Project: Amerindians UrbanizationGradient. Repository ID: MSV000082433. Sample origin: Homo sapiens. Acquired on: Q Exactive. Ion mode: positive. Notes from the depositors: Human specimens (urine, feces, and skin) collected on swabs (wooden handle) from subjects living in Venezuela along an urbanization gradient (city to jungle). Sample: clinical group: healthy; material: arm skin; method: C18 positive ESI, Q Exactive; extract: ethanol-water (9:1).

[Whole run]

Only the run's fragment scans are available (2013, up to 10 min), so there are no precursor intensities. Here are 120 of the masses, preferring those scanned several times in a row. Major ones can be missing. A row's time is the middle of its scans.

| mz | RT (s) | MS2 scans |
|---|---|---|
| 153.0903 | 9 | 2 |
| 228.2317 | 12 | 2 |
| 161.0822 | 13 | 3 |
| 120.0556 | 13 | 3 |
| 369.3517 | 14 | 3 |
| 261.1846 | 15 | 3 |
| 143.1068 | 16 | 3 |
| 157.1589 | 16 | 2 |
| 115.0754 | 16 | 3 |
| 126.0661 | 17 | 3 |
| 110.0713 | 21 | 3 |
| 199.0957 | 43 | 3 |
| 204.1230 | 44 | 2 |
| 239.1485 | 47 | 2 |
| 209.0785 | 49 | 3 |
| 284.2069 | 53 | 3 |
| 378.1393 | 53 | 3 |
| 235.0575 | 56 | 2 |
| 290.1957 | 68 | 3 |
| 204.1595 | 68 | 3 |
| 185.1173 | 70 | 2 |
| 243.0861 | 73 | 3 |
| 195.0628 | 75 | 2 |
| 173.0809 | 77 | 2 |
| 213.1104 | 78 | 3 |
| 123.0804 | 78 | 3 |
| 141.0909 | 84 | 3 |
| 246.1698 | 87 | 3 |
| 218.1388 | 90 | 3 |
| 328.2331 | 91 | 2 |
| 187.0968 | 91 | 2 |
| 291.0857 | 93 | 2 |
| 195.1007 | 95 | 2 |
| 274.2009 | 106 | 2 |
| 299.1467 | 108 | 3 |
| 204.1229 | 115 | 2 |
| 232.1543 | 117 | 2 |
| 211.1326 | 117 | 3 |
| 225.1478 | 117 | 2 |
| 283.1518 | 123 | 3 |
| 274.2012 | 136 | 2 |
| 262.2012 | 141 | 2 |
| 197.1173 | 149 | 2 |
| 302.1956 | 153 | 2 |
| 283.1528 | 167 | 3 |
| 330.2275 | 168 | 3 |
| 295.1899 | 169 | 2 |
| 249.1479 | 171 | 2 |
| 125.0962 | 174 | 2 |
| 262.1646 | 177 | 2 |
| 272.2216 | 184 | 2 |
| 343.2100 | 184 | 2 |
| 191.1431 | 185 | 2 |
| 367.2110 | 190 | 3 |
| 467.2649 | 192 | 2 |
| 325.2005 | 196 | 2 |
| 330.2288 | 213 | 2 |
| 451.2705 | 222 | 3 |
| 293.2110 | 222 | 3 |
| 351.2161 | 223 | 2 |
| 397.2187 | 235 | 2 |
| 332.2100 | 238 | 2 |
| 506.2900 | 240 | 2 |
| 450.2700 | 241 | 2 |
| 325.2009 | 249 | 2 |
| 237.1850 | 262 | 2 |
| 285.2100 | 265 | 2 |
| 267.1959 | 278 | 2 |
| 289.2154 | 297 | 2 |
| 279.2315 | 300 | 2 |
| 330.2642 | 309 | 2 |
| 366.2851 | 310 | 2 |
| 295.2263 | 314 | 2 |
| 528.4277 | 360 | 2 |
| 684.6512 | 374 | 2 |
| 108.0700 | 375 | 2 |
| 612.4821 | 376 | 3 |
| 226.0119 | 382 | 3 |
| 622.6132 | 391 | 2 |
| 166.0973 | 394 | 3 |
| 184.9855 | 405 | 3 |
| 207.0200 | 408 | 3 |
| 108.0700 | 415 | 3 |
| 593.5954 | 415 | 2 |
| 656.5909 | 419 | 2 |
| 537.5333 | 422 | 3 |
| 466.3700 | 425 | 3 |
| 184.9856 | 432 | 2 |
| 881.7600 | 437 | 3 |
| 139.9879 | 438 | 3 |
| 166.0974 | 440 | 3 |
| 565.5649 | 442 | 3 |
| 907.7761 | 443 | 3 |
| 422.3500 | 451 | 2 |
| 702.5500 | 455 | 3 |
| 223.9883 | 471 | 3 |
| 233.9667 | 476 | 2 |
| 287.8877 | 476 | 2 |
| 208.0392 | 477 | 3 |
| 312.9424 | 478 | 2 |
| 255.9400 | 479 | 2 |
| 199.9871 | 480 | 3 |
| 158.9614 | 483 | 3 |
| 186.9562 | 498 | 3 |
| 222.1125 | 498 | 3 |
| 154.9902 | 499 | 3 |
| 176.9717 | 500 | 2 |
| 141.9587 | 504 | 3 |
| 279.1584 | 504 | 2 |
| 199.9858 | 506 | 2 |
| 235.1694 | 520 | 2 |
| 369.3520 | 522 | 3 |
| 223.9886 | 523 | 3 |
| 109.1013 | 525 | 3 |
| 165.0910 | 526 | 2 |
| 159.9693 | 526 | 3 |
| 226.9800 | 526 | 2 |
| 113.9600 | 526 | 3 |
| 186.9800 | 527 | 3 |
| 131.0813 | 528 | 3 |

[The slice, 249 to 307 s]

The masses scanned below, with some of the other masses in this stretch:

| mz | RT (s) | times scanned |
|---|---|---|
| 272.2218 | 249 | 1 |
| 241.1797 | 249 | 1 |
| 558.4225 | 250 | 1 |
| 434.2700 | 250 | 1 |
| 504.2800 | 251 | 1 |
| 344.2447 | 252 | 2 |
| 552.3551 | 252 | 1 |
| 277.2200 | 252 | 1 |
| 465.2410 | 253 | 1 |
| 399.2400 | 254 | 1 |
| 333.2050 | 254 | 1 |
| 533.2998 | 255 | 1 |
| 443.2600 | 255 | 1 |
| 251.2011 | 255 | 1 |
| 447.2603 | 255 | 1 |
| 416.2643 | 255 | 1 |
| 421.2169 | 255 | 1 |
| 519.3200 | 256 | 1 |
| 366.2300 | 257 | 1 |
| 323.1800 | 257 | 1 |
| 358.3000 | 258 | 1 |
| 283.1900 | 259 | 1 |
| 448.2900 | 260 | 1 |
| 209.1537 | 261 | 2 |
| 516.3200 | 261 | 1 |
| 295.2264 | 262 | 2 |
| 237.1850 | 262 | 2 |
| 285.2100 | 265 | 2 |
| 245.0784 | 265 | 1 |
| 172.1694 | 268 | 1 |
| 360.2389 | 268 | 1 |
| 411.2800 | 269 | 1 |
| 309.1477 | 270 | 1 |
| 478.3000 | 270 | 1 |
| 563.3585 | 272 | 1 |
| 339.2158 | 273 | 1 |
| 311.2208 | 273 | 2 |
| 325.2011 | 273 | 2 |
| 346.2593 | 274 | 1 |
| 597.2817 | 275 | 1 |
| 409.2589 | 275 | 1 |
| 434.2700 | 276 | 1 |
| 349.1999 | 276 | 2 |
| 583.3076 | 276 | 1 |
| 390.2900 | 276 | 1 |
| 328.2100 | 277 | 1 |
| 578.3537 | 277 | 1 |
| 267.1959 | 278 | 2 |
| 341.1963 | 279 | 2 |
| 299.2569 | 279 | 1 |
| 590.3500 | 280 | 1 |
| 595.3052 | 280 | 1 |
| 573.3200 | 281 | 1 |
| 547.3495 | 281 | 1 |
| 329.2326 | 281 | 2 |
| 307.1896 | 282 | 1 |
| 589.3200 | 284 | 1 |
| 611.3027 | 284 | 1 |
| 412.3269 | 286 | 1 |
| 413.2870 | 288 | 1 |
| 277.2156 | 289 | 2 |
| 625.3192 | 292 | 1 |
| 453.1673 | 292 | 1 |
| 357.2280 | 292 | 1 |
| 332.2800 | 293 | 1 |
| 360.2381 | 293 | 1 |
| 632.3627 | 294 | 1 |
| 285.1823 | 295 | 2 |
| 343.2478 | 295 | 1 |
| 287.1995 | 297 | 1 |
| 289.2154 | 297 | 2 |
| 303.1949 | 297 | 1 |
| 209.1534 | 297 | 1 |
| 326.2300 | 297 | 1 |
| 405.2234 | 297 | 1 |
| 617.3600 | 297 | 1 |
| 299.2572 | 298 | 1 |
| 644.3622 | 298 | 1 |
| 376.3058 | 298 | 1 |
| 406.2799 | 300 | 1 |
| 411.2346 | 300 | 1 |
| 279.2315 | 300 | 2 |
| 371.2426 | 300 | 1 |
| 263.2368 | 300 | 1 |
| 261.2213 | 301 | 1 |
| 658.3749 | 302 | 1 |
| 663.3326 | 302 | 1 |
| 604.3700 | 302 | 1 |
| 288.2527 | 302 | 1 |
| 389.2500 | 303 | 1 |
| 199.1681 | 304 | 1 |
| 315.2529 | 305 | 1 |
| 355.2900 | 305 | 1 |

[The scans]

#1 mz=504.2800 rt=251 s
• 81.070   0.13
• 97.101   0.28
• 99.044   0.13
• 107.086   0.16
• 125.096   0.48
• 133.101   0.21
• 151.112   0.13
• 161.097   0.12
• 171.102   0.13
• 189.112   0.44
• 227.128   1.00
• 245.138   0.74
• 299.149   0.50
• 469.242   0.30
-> Losses from the precursor: H2O + NH3 to 469.242. Ranked ion formulas (unconfirmed): C24H42NO10+, score 0.79. Top candidate: [M+NH4]+ of C24H38O10. Assuming C24H42NO10+: peaks explained: 299.149 C15H23O6+, 245.138 C12H21O5+, 227.128 C12H19O4+, 189.112 C9H17O4+. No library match.

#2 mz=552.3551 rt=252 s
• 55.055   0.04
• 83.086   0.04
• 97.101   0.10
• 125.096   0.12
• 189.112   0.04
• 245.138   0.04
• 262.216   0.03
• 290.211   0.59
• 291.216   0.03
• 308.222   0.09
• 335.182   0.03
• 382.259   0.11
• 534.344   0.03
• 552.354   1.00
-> Ranked ion formulas (unconfirmed): C30H50NO8+, score 0.79. Assuming C30H50NO8+: fragment formulas: 382.259 C21H36NO5+, 290.211 C18H28NO2+. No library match.

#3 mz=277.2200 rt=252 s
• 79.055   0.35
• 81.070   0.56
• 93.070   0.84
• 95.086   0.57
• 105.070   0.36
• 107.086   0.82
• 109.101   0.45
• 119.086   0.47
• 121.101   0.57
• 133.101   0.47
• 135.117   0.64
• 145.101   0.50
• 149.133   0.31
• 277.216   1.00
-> Ranked ion formulas (unconfirmed): C15H33O2S+, score 0.12. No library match.

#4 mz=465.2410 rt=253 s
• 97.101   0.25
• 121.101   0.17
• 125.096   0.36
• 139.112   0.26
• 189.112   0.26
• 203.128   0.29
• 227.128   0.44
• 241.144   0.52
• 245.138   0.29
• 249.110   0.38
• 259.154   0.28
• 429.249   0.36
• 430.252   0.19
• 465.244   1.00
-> By mass alone: 97.101 C7H13+. Formula: undetermined. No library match.

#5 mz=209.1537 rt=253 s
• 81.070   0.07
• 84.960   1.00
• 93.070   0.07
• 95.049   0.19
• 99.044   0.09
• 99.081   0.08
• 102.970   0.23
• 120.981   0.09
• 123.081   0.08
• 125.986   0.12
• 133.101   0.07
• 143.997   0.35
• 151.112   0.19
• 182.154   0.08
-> The ion is C13H21O2+. A better scan would help confirm this. Much of the strong signal is not assigned to this ion.

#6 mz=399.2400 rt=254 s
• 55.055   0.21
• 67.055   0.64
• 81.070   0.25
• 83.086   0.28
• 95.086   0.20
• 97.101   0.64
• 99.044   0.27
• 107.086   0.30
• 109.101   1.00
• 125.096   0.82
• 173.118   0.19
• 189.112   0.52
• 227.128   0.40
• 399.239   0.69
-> Assigned ions: 109.101 C8H13+, 97.101 C7H13+, 67.055 C5H7+. Ion C21H35O7+, likely [M+H]+ of C21H34O7; structure open.

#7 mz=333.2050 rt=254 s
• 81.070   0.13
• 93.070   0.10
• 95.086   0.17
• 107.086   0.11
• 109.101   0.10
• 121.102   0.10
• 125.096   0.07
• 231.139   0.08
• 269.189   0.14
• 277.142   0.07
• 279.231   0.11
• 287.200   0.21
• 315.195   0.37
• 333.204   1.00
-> Losses from the precursor: H2O to 315.195, CH2O2 to 287.200, C4H8 to 277.142, CH2O2 + H2O to 269.189. Ion formula probably C18H30NaO4+. This ion alone may not settle the call.

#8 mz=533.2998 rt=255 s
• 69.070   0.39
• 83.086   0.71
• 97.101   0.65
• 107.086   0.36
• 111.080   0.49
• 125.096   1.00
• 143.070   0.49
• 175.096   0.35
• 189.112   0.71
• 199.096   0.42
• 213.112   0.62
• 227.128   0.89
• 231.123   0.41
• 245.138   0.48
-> By mass alone: 143.070 C7H11O3+, 107.086 C8H11+, 97.101 C7H13+, 83.086 C6H11+, 69.070 C5H9+. Ranked ion formulas (unconfirmed): C32H41N2O5+, score 0.22. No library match.

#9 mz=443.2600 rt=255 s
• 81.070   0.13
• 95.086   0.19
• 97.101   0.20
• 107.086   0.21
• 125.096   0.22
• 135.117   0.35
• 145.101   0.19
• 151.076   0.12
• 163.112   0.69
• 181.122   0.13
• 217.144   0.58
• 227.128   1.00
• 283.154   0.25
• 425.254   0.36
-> By mass alone: 163.112 C11H15O+, 145.101 C11H13+, 135.117 C10H15+, 107.086 C8H11+, 97.101 C7H13+. Formula: undetermined. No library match.

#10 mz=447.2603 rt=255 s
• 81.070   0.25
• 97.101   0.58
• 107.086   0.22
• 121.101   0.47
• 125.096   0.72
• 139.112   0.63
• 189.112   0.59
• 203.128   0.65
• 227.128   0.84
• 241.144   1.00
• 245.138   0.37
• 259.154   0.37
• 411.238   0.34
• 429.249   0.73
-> Losses from the precursor: H2O to 429.249, 2 H2O to 411.238. Fragment formulas: 429.249 C22H37O8+, 241.144 C13H21O4+, 227.128 C12H19O4+, 203.128 C10H19O4+, 189.112 C9H17O4+, 139.112 C9H15O+. Ion formula probably C22H39O9+.

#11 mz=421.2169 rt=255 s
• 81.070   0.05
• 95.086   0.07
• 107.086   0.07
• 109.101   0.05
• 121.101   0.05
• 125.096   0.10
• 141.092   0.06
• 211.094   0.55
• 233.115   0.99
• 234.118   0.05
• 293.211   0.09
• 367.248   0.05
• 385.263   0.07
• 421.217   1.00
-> By mass alone: 141.092 C8H13O2+, 109.101 C8H13+, 107.086 C8H11+, 95.086 C7H11+, 81.070 C6H9+. Formula: undetermined. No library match.

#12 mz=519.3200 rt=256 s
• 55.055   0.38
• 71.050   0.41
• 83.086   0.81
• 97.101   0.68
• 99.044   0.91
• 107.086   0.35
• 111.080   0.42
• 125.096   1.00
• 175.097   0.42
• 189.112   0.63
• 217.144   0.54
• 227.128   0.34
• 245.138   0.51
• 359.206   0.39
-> Ranked ion formulas (unconfirmed): C25H48N2O7P+, score 0.64. Top candidate: [M+H]+ of C25H47N2O7P. Assuming C25H48N2O7P+: peaks explained: 189.112 C9H17O4+, 99.044 C5H7O2+, 97.101 C7H13+, 83.086 C6H11+. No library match.

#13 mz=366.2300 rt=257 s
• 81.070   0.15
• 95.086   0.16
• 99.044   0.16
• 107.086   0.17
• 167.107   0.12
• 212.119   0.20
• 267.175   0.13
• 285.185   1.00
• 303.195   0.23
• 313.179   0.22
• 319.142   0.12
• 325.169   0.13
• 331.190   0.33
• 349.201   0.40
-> By mass alone: 107.086 C8H11+, 95.086 C7H11+, 81.070 C6H9+. Formula: undetermined. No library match.

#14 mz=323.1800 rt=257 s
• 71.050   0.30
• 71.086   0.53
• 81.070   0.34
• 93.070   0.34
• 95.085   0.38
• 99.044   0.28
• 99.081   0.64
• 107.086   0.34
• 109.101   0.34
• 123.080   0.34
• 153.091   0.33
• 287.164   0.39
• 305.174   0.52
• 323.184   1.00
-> By mass alone: 109.101 C8H13+, 107.086 C8H11+, 95.085 C7H11+, 81.070 C6H9+, 71.086 C5H11+. Formula: undetermined. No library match.

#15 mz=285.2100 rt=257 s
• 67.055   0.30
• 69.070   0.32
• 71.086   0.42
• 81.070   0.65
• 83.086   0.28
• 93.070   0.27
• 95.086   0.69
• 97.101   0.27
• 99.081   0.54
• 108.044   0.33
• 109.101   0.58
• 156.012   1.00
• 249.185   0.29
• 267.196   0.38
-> By mass alone: 109.101 C8H13+, 95.086 C7H11+, 81.070 C6H9+, 71.086 C5H11+, 69.070 C5H9+. Formula: undetermined. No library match.

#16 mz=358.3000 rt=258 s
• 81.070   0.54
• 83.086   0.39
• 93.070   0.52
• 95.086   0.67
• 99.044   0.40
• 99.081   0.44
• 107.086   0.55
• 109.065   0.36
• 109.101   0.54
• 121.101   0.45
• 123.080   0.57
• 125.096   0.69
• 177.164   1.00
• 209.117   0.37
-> By mass alone: 109.101 C8H13+, 107.086 C8H11+, 95.086 C7H11+, 93.070 C7H9+, 81.070 C6H9+. Formula: undetermined. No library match.

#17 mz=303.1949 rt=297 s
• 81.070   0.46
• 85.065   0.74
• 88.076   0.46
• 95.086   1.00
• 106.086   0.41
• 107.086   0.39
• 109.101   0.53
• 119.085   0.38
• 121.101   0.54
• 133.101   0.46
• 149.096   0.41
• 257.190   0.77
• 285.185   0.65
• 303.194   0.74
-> Losses from the precursor: H2O to 285.185, CH2O2 to 257.190. By mass alone: 109.101 C8H13+, 95.086 C7H11+, 88.076 C4H10NO+, 85.065 C5H9O+, 81.070 C6H9+. Formula: undetermined. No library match.

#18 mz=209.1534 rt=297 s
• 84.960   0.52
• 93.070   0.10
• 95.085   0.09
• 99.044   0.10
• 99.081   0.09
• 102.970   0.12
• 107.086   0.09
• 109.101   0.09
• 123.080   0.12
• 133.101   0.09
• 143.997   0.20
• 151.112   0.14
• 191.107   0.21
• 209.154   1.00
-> Fragments: 151.112 C10H15O+, 99.044 C5H7O2+, 93.070 C7H9+. Ion C13H21O2+, likely [M+H]+ of C13H20O2; structure open.
Ranked candidates for C13H20O2 [M+H]+:
CC(=O)C=CC12OC1(C)CCCC2(C)C: 0.10
CC(=O)C=CC1C(C)=CC(O)CC1(C)C: 0.06
not listed: 0.84

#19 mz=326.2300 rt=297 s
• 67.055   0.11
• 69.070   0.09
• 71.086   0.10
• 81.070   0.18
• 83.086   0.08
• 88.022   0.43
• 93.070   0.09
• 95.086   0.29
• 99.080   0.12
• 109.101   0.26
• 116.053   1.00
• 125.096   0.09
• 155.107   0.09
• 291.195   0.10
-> By mass alone: 109.101 C8H13+, 95.086 C7H11+, 81.070 C6H9+, 71.086 C5H11+, 67.055 C5H7+. Formula: undetermined. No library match.

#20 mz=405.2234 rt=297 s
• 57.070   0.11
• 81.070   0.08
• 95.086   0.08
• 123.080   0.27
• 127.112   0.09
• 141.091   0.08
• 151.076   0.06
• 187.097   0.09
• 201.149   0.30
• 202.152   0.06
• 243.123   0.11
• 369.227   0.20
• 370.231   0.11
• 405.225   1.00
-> Ion formula probably C21H34NaO6+. This ion alone may not settle the call.

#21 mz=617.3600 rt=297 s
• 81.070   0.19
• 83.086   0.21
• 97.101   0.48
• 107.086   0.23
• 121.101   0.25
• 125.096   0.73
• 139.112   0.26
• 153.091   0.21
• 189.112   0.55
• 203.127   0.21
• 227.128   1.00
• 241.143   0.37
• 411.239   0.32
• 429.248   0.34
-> By mass alone: 107.086 C8H11+, 97.101 C7H13+, 83.086 C6H11+, 81.070 C6H9+. Formula: undetermined. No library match.

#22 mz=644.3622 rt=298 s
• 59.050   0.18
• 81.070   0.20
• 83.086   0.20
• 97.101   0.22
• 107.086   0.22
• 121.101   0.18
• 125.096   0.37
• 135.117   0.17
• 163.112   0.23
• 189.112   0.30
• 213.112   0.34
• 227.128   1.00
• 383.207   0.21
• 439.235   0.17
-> By mass alone: 107.086 C8H11+, 97.101 C7H13+, 83.086 C6H11+, 81.070 C6H9+, 59.050 C3H7O+. Ranked ion formulas (unconfirmed): C32H54NO12+, score 0.19. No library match.

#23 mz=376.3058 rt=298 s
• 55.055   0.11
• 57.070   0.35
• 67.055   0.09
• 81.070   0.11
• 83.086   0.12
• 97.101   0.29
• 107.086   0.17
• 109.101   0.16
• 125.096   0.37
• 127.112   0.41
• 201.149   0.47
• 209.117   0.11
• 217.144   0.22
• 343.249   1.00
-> Fragments: 201.149 C11H21O3+, 127.112 C8H15O+, 97.101 C7H13+, 57.070 C4H9+. Ion C20H42NO5+, likely [M+NH4]+ of C20H38O5; structure open.

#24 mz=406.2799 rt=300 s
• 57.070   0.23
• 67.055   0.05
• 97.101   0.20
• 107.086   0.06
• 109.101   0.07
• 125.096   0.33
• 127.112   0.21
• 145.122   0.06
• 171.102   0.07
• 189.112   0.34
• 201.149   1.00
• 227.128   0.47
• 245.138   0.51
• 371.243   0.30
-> Losses from the precursor: H2O + NH3 to 371.243. Fragment formulas: 371.243 C20H35O6+, 245.138 C12H21O5+, 201.149 C11H21O3+, 189.112 C9H17O4+. Ion formula probably C20H40NO7+.

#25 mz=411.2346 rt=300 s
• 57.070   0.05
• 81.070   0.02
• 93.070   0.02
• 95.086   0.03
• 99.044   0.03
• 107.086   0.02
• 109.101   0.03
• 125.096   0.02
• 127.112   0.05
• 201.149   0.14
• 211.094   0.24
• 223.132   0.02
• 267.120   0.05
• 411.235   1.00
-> Ion formula probably C20H36NaO7+.

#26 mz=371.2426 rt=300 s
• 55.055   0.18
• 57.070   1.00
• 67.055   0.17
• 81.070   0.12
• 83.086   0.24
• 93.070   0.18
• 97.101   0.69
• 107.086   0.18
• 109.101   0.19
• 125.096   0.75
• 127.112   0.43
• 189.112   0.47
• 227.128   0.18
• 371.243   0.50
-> Assigned product ions: 189.112 C9H17O4+, 127.112 C8H15O+, 97.101 C7H13+, 57.070 C4H9+. Ion formula probably C20H35O6+.

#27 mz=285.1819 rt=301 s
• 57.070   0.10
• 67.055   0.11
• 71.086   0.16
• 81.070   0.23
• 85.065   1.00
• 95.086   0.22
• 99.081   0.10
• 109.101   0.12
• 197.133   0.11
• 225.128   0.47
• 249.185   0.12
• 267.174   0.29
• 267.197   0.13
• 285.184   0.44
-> By mass alone: 109.101 C8H13+, 95.086 C7H11+, 85.065 C5H9O+, 81.070 C6H9+, 71.086 C5H11+. Formula: undetermined. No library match.

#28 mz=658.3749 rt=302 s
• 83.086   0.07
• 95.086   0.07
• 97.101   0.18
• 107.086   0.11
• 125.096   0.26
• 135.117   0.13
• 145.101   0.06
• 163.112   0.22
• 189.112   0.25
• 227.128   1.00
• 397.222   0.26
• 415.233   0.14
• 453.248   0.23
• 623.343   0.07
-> By mass alone: 135.117 C10H15+, 107.086 C8H11+, 97.101 C7H13+, 95.086 C7H11+, 83.086 C6H11+. Formula: undetermined. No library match.

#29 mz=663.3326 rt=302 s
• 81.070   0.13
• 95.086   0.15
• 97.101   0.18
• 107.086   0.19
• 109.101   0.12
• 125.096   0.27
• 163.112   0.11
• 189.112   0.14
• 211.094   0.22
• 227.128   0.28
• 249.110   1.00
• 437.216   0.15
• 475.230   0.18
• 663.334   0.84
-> By mass alone: 109.101 C8H13+, 107.086 C8H11+, 97.101 C7H13+, 95.086 C7H11+, 81.070 C6H9+. Formula: undetermined. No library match.

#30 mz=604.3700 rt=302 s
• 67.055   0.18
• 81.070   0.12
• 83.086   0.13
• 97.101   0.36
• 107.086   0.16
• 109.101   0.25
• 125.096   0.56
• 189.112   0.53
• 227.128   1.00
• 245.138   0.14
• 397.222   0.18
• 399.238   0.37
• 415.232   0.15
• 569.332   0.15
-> Losses from the precursor: H2O + NH3 to 569.332. Fragments: 399.238 C21H35O7+, 227.128 C12H19O4+, 189.112 C9H17O4+, 109.101 C8H13+, 97.101 C7H13+, 67.055 C5H7+. Ion formula probably C30H54NO11+.

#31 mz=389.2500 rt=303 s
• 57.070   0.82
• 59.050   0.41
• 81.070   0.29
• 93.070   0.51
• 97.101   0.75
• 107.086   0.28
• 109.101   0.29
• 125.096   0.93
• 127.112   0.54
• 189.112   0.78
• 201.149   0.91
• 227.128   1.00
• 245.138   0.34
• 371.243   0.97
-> By mass alone: 97.101 C7H13+, 93.070 C7H9+, 81.070 C6H9+, 59.050 C3H7O+, 57.070 C4H9+. Formula: undetermined. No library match.

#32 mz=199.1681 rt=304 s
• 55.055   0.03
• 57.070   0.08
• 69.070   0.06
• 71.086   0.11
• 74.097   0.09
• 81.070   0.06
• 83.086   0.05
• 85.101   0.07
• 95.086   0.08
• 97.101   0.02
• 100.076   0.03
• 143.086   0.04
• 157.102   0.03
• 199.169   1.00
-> Fragments: 95.086 C7H11+, 85.101 C6H13+, 71.086 C5H11+, 57.070 C4H9+. Ion C12H23O2+, likely [M+H]+ of C12H22O2; structure open.

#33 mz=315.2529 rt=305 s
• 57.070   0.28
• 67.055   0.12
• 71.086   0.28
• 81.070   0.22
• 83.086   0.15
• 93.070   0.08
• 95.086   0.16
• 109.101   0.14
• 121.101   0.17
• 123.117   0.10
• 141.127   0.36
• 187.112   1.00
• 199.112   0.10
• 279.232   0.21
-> Losses from the precursor: 2 H2O to 279.232. Assigned ions: 279.232 C18H31O2+, 141.127 C9H17O+, 95.086 C7H11+, 81.070 C6H9+, 71.086 C5H11+, 57.070 C4H9+. Ion C18H35O4+, likely [M+H]+ of C18H34O4; structure open.

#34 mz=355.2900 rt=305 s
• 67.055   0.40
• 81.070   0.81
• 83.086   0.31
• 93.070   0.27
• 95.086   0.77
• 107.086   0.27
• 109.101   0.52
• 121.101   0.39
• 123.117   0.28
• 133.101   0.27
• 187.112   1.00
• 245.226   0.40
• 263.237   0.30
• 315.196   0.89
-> By mass alone: 109.101 C8H13+, 95.086 C7H11+, 83.086 C6H11+, 81.070 C6H9+, 67.055 C5H7+. Formula: undetermined. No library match.

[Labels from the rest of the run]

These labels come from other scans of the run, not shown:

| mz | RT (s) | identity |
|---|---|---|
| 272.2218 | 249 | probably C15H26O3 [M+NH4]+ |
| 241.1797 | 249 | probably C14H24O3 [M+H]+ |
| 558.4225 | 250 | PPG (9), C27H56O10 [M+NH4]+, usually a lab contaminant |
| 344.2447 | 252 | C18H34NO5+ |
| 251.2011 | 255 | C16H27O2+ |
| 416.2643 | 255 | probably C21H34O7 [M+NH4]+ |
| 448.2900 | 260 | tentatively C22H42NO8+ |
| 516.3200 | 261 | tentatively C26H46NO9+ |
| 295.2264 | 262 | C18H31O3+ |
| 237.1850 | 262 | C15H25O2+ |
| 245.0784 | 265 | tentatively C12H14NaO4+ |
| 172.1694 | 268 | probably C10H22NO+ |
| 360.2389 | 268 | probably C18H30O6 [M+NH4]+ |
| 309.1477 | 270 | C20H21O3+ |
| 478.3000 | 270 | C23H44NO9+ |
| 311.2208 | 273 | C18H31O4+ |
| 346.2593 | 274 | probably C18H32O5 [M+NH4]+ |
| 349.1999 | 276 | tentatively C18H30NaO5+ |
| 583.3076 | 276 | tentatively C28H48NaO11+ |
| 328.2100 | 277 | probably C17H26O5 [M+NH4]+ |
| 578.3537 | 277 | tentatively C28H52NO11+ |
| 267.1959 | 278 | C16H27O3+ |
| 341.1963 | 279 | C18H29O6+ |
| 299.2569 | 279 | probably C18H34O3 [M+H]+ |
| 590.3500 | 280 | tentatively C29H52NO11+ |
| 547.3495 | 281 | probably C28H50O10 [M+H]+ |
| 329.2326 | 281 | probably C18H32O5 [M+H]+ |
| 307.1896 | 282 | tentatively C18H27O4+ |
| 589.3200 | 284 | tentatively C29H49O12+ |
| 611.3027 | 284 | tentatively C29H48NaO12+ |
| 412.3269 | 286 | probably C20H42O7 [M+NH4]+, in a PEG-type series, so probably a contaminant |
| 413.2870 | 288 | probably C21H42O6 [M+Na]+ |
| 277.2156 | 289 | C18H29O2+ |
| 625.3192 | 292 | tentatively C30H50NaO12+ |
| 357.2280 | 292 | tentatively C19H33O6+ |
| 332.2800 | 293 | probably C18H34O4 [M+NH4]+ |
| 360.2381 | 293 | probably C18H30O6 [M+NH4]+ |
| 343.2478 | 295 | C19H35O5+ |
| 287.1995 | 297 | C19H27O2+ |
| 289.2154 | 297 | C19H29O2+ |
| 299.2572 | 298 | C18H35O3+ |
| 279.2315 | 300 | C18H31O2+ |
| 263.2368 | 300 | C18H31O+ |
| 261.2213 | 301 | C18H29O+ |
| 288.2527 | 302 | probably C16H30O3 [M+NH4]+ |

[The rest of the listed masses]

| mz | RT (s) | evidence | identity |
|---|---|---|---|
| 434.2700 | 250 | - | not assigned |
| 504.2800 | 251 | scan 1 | not assigned |
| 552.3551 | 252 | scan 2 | not assigned |
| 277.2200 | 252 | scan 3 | not assigned |
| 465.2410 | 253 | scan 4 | not assigned |
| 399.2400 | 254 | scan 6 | probably C21H34O7 [M+H]+ |
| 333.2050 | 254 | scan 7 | tentatively C18H30NaO4+ |
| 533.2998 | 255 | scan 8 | not assigned |
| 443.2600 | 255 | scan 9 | not assigned |
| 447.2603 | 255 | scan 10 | tentatively C22H39O9+ |
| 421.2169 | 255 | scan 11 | not assigned |
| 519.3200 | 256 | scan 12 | not assigned |
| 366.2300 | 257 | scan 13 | not assigned |
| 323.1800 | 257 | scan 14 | not assigned |
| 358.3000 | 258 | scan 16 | not assigned |
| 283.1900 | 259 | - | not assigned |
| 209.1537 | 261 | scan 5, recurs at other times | probably C13H21O2+ (the spectrum may be mixed) (perhaps background, or a peak's tail) |
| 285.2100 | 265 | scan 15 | not assigned |
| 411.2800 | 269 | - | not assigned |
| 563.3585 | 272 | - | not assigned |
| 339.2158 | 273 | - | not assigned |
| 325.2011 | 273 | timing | probably [M+H-H2O]+ of the molecule that gives 360.2389 (C18H30O6) |
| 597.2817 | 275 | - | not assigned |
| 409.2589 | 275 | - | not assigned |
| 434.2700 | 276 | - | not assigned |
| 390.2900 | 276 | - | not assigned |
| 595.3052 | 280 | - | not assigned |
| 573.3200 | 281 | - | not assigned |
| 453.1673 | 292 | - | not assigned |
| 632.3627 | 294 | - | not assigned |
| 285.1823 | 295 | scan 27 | not assigned |
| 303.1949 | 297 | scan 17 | not assigned |
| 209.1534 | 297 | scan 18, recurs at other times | probably C13H20O2 [M+H]+ (perhaps background, or a peak's tail) |
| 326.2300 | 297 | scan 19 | not assigned |
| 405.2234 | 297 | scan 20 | tentatively C21H34NaO6+ |
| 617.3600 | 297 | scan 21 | not assigned |
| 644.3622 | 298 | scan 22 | not assigned |
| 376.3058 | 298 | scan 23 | probably C20H38O5 [M+NH4]+ |
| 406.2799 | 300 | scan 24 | tentatively C20H40NO7+ |
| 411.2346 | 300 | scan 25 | tentatively C20H36NaO7+ |
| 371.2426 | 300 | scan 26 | tentatively C20H35O6+ |
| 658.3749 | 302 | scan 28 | not assigned |
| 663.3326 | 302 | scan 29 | not assigned |
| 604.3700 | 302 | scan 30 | tentatively C30H54NO11+ |
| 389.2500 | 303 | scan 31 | not assigned |
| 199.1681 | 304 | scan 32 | probably C12H22O2 [M+H]+ |
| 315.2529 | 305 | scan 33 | probably C18H34O4 [M+H]+ |
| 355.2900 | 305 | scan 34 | not assigned |

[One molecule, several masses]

- At 268 s, 2 masses probably come from one molecule, C18H30O6: 360.2389 [M+NH4]+ and 325.2011 [M+H-H2O]+.